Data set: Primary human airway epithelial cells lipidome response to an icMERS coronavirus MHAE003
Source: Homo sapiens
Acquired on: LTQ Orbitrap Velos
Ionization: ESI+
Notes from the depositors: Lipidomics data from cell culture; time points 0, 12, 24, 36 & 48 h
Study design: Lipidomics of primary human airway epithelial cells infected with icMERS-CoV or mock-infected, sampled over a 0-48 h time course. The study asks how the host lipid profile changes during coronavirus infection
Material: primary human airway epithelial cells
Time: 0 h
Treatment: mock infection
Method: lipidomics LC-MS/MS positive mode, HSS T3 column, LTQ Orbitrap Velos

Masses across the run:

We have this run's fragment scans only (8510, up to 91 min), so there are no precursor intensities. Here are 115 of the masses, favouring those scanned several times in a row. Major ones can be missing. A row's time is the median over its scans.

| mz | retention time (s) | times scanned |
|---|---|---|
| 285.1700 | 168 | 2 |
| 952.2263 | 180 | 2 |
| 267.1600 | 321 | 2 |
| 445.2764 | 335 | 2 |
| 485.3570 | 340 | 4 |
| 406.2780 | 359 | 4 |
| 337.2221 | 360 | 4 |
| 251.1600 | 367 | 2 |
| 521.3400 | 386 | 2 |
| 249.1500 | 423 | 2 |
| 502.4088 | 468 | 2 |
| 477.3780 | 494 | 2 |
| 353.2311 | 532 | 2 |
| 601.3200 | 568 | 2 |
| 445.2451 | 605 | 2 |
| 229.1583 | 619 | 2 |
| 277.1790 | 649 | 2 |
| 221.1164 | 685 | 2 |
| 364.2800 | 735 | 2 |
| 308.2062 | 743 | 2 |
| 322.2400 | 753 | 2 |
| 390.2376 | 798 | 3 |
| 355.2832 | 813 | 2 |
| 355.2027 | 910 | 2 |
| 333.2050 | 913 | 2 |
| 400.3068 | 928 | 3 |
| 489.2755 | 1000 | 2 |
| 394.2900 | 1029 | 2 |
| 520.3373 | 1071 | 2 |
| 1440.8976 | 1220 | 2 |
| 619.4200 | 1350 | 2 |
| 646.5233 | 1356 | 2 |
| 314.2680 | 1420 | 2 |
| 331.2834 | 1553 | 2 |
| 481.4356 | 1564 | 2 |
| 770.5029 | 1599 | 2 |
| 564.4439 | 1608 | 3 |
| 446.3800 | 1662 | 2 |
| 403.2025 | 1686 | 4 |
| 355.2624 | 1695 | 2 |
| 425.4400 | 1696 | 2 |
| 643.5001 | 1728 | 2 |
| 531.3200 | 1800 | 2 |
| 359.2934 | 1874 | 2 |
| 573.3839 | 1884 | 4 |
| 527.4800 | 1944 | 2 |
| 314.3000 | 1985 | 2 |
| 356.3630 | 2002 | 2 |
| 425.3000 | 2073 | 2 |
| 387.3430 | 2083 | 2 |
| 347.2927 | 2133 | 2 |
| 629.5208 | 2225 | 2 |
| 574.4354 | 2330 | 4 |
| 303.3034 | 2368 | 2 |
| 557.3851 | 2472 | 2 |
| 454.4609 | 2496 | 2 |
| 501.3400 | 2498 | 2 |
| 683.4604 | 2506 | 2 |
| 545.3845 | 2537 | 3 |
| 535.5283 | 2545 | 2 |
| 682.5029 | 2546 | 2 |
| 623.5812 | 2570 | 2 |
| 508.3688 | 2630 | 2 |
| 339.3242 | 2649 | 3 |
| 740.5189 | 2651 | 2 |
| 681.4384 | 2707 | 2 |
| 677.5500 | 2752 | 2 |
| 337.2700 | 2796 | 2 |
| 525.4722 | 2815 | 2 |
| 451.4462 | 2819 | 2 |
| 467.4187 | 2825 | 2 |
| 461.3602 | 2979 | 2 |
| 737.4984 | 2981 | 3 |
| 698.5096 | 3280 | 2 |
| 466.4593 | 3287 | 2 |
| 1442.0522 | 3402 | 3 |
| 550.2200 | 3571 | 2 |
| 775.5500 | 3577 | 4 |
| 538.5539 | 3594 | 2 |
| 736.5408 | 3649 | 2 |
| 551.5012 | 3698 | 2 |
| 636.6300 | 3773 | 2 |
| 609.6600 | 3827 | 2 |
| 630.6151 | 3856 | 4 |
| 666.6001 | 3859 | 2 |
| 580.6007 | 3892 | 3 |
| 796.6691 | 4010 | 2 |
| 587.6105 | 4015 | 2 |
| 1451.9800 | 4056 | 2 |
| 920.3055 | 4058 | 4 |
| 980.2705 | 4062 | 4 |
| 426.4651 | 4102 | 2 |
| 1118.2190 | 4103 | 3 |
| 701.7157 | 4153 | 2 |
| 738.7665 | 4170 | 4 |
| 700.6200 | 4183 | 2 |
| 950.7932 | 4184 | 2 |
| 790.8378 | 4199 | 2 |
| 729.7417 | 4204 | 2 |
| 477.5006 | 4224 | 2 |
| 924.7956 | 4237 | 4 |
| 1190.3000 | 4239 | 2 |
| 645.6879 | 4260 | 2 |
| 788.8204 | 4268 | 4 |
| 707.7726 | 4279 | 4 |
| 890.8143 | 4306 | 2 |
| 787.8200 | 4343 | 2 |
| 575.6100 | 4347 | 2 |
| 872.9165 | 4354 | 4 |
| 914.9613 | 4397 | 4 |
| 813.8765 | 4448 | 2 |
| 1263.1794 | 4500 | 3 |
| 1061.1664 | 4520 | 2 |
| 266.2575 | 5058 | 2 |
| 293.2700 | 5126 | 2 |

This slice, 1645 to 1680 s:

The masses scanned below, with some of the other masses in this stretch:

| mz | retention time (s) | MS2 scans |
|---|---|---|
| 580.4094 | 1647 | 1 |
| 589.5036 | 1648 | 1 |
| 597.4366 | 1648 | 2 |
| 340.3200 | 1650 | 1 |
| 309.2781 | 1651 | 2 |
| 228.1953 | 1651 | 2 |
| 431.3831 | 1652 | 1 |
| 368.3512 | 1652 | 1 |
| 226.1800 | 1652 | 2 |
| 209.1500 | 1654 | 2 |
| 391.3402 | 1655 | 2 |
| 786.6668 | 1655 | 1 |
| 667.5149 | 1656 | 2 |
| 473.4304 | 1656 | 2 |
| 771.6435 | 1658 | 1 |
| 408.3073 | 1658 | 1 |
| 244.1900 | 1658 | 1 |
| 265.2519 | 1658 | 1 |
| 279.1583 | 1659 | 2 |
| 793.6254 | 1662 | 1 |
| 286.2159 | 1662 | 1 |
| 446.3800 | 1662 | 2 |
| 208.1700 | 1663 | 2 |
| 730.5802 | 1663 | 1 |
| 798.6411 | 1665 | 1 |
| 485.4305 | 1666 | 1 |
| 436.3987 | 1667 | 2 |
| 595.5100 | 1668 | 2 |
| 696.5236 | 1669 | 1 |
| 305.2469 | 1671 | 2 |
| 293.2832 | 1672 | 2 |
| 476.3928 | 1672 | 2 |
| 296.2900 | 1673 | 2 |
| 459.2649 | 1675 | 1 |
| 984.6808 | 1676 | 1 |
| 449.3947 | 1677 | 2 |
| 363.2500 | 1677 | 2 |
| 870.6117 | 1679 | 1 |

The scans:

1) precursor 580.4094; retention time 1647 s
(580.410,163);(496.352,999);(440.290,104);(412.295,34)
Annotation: Best ion formula, uncertain: C35H54N3O4+.
Peak assignments: 580.410 = C35H54N3O4+ (precursor) | 496.352 = C30H46N3O3+ (loss of C5H8O) | 440.290 = C26H38N3O3+ (loss of C9H16O)

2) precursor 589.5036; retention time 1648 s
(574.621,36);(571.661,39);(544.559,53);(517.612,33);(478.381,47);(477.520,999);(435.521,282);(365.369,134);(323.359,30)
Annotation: Likely inorganic or metal-containing ion. This scan alone may not settle the call.

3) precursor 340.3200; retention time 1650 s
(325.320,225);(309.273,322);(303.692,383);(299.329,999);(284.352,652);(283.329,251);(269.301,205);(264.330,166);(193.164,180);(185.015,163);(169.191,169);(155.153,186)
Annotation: Best ion formula, uncertain: C21H42NO2+. Much of the strong signal is not assigned to this ion.

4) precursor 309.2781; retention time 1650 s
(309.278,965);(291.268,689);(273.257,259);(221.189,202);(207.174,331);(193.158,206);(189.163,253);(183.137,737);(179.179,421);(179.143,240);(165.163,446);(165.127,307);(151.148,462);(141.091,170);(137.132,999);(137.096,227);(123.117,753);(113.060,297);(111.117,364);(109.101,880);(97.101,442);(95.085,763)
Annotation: Composition C20H37O2+; not identified further.
Peak assignments: 309.278 = C20H37O2+ (precursor) | 291.268 = C20H35O+ (loss of H2O) | 273.257 = C20H33+ (loss of 2 H2O) | 221.189 = C15H25O+ (loss of C5H12O) | 207.174 = C14H23O+ (loss of C6H14O) | 193.158 = C13H21O+ (loss of C7H16O) | 183.137 = C11H19O2+ (loss of C9H18) | 179.179 = C13H23+ (loss of C7H14O2) | 179.143 = C12H19O+ (loss of C8H18O) | 165.163 = C12H21+ (loss of C8H16O2) | 165.127 = C11H17O+ (loss of C9H20O) | 151.148 = C11H19+ (loss of C9H18O2) | 141.091 = C8H13O2+ (loss of C12H24) | 137.132 = C10H17+ (loss of C10H20O2) | 137.096 = C9H13O+ (loss of C11H24O) | 123.117 = C9H15+ (loss of C11H22O2) | 113.060 = C6H9O2+ (loss of C14H28) | 111.117 = C8H15+ (loss of C12H22O2) | 109.101 = C8H13+ | 97.101 = C7H13+ | 95.085 = C7H11+

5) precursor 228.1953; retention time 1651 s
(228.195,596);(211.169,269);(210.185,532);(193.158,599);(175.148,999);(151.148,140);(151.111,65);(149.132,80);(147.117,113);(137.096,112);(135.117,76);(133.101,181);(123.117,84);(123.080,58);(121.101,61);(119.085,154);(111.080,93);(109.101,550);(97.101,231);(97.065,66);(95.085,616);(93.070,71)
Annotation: Composition C13H26NO2+; not identified further. Class: Fatty Acyls.
Peak assignments: 228.195 = C13H26NO2+ (precursor) | 211.169 = C13H23O2+ (loss of NH3) | 210.185 = C13H24NO+ (loss of H2O) | 193.158 = C13H21O+ (loss of H2O + NH3) | 175.148 = C13H19+ (loss of 2 H2O + NH3) | 151.148 = C11H19+ (loss of C2H7NO2) | 151.111 = C10H15O+ | 149.132 = C11H17+ | 147.117 = C11H15+ | 135.117 = C10H15+ | 133.101 = C10H13+ | 123.117 = C9H15+ (loss of C4H11NO2) | 123.080 = C8H11O+ | 121.101 = C9H13+ | 119.085 = C9H11+ | 111.080 = C7H11O+ (loss of C6H15NO) | 109.101 = C8H13+ (loss of C5H13NO2) | 97.101 = C7H13+ (loss of C6H13NO2) | 97.065 = C6H9O+ (loss of C7H17NO) | 95.085 = C7H11+ (loss of C6H15NO2) | 93.070 = C7H9+

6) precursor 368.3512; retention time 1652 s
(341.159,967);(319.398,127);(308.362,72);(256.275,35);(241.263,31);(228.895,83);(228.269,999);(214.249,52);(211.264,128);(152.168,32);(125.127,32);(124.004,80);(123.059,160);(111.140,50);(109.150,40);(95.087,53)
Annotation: Best ion formula, uncertain: C23H46NO2+. Much of the strong signal is not assigned to this ion.

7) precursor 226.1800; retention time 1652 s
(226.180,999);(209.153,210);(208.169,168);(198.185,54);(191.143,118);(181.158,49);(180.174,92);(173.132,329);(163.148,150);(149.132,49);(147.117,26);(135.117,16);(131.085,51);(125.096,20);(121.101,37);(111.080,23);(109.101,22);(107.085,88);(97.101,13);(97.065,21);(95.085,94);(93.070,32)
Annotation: Composition C13H24NO2+; not identified further.
Peak assignments: 226.180 = C13H24NO2+ (precursor) | 209.153 = C13H21O2+ (loss of NH3) | 208.169 = C13H22NO+ (loss of H2O) | 198.185 = C12H24NO+ (loss of CO) | 191.143 = C13H19O+ (loss of H2O + NH3) | 181.158 = C12H21O+ (loss of CH3NO) | 180.174 = C12H22N+ (loss of CH2O2) | 173.132 = C13H17+ (loss of 2 H2O + NH3) | 163.148 = C12H19+ (loss of CH5NO2) | 149.132 = C11H17+ (loss of C2H7NO2) | 147.117 = C11H15+ | 135.117 = C10H15+ (loss of C3H9NO2) | 131.085 = C10H11+ | 125.096 = C8H13O+ (loss of C5H11NO) | 121.101 = C9H13+ (loss of C4H11NO2) | 111.080 = C7H11O+ (loss of C6H13NO) | 109.101 = C8H13+ (loss of C5H11NO2) | 107.085 = C8H11+ (loss of C5H13NO2) | 97.101 = C7H13+ (loss of C6H11NO2) | 97.065 = C6H9O+ (loss of C7H15NO) | 95.085 = C7H11+ (loss of C6H13NO2) | 93.070 = C7H9+ (loss of C6H15NO2)

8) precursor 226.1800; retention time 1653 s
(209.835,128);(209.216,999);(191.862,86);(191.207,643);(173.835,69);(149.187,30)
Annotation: Composition C13H24NO2+; not identified further. This scan alone may not settle the call. Much of the strong signal is not assigned to this ion.

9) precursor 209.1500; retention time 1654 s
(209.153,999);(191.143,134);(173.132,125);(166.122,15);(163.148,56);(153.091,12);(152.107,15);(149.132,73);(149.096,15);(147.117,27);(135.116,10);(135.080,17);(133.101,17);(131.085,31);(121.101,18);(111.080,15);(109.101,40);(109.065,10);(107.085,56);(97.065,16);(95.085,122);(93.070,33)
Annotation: Composition C13H21O2+; not identified further.
Peak assignments: 209.153 = C13H21O2+ (precursor) | 191.143 = C13H19O+ (loss of H2O) | 173.132 = C13H17+ (loss of 2 H2O) | 163.148 = C12H19+ (loss of CH2O2) | 153.091 = C9H13O2+ (loss of C4H8) | 149.132 = C11H17+ (loss of C2H4O2) | 149.096 = C10H13O+ (loss of C3H8O) | 147.117 = C11H15+ (loss of C2H6O2) | 135.116 = C10H15+ (loss of C3H6O2) | 135.080 = C9H11O+ (loss of C4H10O) | 133.101 = C10H13+ (loss of C3H8O2) | 131.085 = C10H11+ | 121.101 = C9H13+ (loss of C4H8O2) | 111.080 = C7H11O+ (loss of C6H10O) | 109.101 = C8H13+ (loss of C5H8O2) | 109.065 = C7H9O+ (loss of C6H12O) | 107.085 = C8H11+ (loss of C5H10O2) | 97.065 = C6H9O+ (loss of C7H12O) | 95.085 = C7H11+ (loss of C6H10O2) | 93.070 = C7H9+ (loss of C6H12O2)

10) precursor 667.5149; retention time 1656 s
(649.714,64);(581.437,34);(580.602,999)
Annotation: Likely inorganic or metal-containing ion. This scan alone may not settle the call.

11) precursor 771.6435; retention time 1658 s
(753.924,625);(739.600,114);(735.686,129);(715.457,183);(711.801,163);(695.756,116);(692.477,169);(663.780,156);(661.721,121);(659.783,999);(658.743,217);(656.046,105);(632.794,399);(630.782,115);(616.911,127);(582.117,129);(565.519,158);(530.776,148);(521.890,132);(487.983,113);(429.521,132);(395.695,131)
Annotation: Best ion formula, uncertain: C44H87N2O8+. Much of the strong signal is not assigned to this ion.

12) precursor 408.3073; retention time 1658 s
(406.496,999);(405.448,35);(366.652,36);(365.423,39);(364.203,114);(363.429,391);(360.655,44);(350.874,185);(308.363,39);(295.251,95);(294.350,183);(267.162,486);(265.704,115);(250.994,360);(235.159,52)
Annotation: Best ion formula, uncertain: C24H42NO4+. This scan alone may not settle the call. Much of the strong signal is not assigned to this ion.

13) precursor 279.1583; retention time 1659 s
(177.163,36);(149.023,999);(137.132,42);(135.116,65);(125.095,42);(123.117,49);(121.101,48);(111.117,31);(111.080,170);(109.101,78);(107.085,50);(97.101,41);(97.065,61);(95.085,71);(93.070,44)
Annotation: Likely formula C16H22O4 ([M+H]+, ion C16H23O4+). Class: Benzene and substituted derivatives.
Possible structures for C16H22O4 [M+H]+ (probability): 0.15 Dibutyl phthalate, CCCCOC(=O)c1ccccc1C(=O)OCCCC | 0.09 Diisobutyl phthalate, CC(C)COC(=O)c1ccccc1C(=O)OCC(C)C | 0.05 MEHP, CCCCC(CC)COC(=O)c1ccccc1C(=O)O | 0.71 not listed
Peak assignments: 149.023 = C8H5O3+ (loss of C8H18O) | 137.132 = C10H17+ (loss of C6H6O4) | 135.116 = C10H15+ (loss of C6H8O4) | 125.095 = C8H13O+ (loss of C8H10O3) | 123.117 = C9H15+ (loss of C7H8O4) | 121.101 = C9H13+ (loss of C7H10O4) | 111.080 = C7H11O+ (loss of C9H12O3) | 109.101 = C8H13+ (loss of C8H10O4) | 107.085 = C8H11+ (loss of C8H12O4) | 97.101 = C7H13+ (loss of C9H10O4) | 97.065 = C6H9O+ (loss of C10H14O3) | 95.085 = C7H11+ (loss of C9H12O4) | 93.070 = C7H9+ (loss of C9H14O4)

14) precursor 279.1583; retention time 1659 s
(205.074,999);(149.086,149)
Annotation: Composition C16H23O4+; not identified further. This scan alone may not settle the call. Much of the strong signal is not assigned to this ion.

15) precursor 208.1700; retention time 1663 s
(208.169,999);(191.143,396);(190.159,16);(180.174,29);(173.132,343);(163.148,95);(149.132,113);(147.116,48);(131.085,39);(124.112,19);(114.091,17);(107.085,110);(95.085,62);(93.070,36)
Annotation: Composition C13H22NO+; not identified further.
Peak assignments: 208.169 = C13H22NO+ (precursor) | 191.143 = C13H19O+ (loss of NH3) | 190.159 = C13H20N+ (loss of H2O) | 180.174 = C12H22N+ (loss of CO) | 173.132 = C13H17+ (loss of H2O + NH3) | 163.148 = C12H19+ (loss of CH3NO) | 149.132 = C11H17+ (loss of C2H5NO) | 147.116 = C11H15+ (loss of C2H7NO) | 131.085 = C10H11+ | 124.112 = C8H14N+ (loss of C5H8O) | 114.091 = C6H12NO+ (loss of C7H10) | 107.085 = C8H11+ (loss of C5H11NO) | 95.085 = C7H11+ (loss of C6H11NO) | 93.070 = C7H9+ (loss of C6H13NO)

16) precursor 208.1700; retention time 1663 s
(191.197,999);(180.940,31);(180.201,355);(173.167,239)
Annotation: Composition C13H22NO+; not identified further. This scan alone may not settle the call. Much of the strong signal is not assigned to this ion.

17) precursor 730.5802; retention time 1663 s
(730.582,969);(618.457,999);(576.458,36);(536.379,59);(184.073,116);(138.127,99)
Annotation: Ranked ion formulas (unconfirmed): C41H80NO9+ 0.56. The first would be C41H79NO9 as [M+H]+. If C41H80NO9+: peaks explained: 618.457 C33H64NO9+, 536.379 C27H54NO9+, 138.127 C9H16N+.

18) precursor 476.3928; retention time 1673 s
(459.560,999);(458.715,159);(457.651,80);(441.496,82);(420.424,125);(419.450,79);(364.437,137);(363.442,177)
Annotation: Best ion formula, uncertain: C26H54NO6+. This scan alone may not settle the call. Much of the strong signal is not assigned to this ion.

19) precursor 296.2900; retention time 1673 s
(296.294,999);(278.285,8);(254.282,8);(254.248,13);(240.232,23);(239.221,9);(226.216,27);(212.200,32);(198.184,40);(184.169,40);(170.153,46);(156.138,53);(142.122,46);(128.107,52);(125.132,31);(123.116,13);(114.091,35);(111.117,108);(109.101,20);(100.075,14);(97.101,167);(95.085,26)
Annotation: By mass alone: 95.085 C7H11+.

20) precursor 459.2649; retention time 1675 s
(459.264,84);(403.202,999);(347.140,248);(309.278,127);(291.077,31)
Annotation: Best ion formula, uncertain: C27H40O4P+.
Peak assignments: 459.264 = C27H40O4P+ (precursor) | 403.202 = C23H32O4P+ (loss of C4H8) | 347.140 = C19H24O4P+ (loss of C8H16)

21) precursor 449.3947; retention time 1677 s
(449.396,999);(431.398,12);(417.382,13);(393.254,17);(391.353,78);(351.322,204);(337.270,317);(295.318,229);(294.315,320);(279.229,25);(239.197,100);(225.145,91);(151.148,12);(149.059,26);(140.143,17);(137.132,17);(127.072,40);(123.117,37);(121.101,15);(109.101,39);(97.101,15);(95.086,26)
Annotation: By mass alone: 140.143 C9H18N+, 137.132 C10H17+, 123.117 C9H15+, 109.101 C8H13+, 95.086 C7H11+.

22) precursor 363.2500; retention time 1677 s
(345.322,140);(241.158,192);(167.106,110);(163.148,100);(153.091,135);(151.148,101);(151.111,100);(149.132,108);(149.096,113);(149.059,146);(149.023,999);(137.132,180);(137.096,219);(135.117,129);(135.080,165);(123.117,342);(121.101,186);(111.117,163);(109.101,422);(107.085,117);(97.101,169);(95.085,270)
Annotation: Best ion formula, uncertain: C22H35O4+.
Peak assignments: 167.106 = C10H15O2+ (loss of C12H20O2) | 163.148 = C12H19+ | 153.091 = C9H13O2+ | 151.148 = C11H19+ | 151.111 = C10H15O+ | 149.132 = C11H17+ | 149.096 = C10H13O+ | 149.059 = C9H9O2+ | 149.023 = C8H5O3+ | 137.132 = C10H17+ | 137.096 = C9H13O+ | 135.117 = C10H15+ | 135.080 = C9H11O+ | 123.117 = C9H15+ | 121.101 = C9H13+ | 111.117 = C8H15+ | 109.101 = C8H13+ | 107.085 = C8H11+ | 97.101 = C7H13+ | 95.085 = C7H11+

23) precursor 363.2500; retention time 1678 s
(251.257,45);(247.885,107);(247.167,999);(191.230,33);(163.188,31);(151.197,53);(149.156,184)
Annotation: Best ion formula, uncertain: C22H35O4+. This scan alone may not settle the call.
Peak assignments: 247.167 = C16H23O2+ (loss of C6H12O2)

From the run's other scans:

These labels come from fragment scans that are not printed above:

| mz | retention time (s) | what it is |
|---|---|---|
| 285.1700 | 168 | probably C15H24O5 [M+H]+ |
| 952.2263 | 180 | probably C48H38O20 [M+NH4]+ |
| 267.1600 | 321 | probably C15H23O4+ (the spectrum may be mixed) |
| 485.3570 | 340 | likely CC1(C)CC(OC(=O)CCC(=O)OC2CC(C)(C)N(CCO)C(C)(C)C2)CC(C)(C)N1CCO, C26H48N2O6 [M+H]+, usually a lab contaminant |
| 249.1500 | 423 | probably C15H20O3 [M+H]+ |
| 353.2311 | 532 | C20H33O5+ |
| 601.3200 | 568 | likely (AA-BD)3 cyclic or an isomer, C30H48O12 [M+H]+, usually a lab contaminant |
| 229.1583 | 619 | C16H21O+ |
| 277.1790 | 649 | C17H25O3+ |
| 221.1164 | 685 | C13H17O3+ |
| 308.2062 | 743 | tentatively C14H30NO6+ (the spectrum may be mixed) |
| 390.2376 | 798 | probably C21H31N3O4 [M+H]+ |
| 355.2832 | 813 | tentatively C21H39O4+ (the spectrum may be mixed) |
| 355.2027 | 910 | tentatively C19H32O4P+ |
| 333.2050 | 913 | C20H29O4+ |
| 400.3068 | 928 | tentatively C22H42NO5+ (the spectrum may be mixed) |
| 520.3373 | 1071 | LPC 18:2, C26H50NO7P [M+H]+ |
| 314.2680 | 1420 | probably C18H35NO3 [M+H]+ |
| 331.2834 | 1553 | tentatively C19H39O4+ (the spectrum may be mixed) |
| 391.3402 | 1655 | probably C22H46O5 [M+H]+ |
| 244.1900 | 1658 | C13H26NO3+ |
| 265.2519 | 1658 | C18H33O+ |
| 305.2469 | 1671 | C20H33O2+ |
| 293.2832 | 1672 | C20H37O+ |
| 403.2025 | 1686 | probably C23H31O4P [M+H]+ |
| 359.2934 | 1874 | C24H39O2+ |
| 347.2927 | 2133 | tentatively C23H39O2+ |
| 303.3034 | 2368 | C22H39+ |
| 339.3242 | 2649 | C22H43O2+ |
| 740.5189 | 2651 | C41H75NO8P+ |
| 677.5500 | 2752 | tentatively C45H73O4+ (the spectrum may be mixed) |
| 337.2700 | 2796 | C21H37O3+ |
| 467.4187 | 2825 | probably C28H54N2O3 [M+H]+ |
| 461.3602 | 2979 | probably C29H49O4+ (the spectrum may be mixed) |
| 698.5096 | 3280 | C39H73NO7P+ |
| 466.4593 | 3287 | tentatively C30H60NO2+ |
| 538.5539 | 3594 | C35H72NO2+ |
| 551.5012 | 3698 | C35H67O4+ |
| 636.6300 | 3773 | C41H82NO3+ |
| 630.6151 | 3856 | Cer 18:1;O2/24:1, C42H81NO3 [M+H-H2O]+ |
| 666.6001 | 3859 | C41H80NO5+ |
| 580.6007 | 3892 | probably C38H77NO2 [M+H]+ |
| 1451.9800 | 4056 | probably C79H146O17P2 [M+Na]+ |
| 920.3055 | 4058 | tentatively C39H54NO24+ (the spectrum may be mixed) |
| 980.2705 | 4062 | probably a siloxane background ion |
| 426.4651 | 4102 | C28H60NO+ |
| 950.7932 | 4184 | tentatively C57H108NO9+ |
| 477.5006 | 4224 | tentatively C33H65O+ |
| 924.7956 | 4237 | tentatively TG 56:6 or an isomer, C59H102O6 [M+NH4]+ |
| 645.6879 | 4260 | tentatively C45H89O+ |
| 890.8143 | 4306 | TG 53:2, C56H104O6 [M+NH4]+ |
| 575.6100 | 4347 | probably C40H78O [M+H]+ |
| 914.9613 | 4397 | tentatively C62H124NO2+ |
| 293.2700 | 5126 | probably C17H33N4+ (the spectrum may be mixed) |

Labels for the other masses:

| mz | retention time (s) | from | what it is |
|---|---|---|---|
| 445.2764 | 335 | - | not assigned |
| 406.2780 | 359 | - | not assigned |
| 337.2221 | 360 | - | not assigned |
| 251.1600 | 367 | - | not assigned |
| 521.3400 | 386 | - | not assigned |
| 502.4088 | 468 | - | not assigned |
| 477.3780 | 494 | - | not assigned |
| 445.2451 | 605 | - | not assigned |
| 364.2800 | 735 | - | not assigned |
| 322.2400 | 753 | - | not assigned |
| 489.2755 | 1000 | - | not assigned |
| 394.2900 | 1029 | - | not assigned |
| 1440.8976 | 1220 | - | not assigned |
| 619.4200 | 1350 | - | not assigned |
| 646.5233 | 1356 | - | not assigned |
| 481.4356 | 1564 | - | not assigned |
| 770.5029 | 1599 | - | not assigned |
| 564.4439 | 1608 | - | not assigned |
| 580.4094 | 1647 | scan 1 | tentatively C35H54N3O4+ |
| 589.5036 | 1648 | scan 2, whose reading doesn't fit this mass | not assigned |
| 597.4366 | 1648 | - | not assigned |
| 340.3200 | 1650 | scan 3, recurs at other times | tentatively C21H42NO2+ (the spectrum may be mixed) (perhaps background, or a peak's tail) |
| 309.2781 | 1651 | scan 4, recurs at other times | C20H37O2+ (perhaps background, or a peak's tail) |
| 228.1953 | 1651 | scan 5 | C13H26NO2+ |
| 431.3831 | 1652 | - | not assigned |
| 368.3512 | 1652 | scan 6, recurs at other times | tentatively C23H46NO2+ (the spectrum may be mixed) (perhaps background, or a peak's tail) |
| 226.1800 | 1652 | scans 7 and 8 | C13H24NO2+ |
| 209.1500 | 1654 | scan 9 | C13H21O2+ |
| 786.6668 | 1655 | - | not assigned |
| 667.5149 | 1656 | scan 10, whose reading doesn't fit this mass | not assigned |
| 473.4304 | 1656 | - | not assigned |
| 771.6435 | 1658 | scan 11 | tentatively C44H87N2O8+ (the spectrum may be mixed) |
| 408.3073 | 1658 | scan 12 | tentatively C24H42NO4+ (the spectrum may be mixed) |
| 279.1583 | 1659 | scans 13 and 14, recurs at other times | probably C16H22O4 [M+H]+ (perhaps background, or a peak's tail) |
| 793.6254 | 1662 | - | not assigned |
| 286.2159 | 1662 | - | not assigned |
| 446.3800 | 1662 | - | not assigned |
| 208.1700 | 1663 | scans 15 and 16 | C13H22NO+ |
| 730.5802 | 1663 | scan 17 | not assigned |
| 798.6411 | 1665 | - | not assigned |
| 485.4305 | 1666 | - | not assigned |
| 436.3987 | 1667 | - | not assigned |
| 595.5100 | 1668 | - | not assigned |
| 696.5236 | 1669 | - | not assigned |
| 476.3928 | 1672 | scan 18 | tentatively C26H54NO6+ (the spectrum may be mixed) |
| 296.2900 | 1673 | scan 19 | not assigned |
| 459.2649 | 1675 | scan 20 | tentatively C27H40O4P+ |
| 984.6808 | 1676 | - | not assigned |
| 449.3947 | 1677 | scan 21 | not assigned |
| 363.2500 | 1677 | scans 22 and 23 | tentatively C22H35O4+ |
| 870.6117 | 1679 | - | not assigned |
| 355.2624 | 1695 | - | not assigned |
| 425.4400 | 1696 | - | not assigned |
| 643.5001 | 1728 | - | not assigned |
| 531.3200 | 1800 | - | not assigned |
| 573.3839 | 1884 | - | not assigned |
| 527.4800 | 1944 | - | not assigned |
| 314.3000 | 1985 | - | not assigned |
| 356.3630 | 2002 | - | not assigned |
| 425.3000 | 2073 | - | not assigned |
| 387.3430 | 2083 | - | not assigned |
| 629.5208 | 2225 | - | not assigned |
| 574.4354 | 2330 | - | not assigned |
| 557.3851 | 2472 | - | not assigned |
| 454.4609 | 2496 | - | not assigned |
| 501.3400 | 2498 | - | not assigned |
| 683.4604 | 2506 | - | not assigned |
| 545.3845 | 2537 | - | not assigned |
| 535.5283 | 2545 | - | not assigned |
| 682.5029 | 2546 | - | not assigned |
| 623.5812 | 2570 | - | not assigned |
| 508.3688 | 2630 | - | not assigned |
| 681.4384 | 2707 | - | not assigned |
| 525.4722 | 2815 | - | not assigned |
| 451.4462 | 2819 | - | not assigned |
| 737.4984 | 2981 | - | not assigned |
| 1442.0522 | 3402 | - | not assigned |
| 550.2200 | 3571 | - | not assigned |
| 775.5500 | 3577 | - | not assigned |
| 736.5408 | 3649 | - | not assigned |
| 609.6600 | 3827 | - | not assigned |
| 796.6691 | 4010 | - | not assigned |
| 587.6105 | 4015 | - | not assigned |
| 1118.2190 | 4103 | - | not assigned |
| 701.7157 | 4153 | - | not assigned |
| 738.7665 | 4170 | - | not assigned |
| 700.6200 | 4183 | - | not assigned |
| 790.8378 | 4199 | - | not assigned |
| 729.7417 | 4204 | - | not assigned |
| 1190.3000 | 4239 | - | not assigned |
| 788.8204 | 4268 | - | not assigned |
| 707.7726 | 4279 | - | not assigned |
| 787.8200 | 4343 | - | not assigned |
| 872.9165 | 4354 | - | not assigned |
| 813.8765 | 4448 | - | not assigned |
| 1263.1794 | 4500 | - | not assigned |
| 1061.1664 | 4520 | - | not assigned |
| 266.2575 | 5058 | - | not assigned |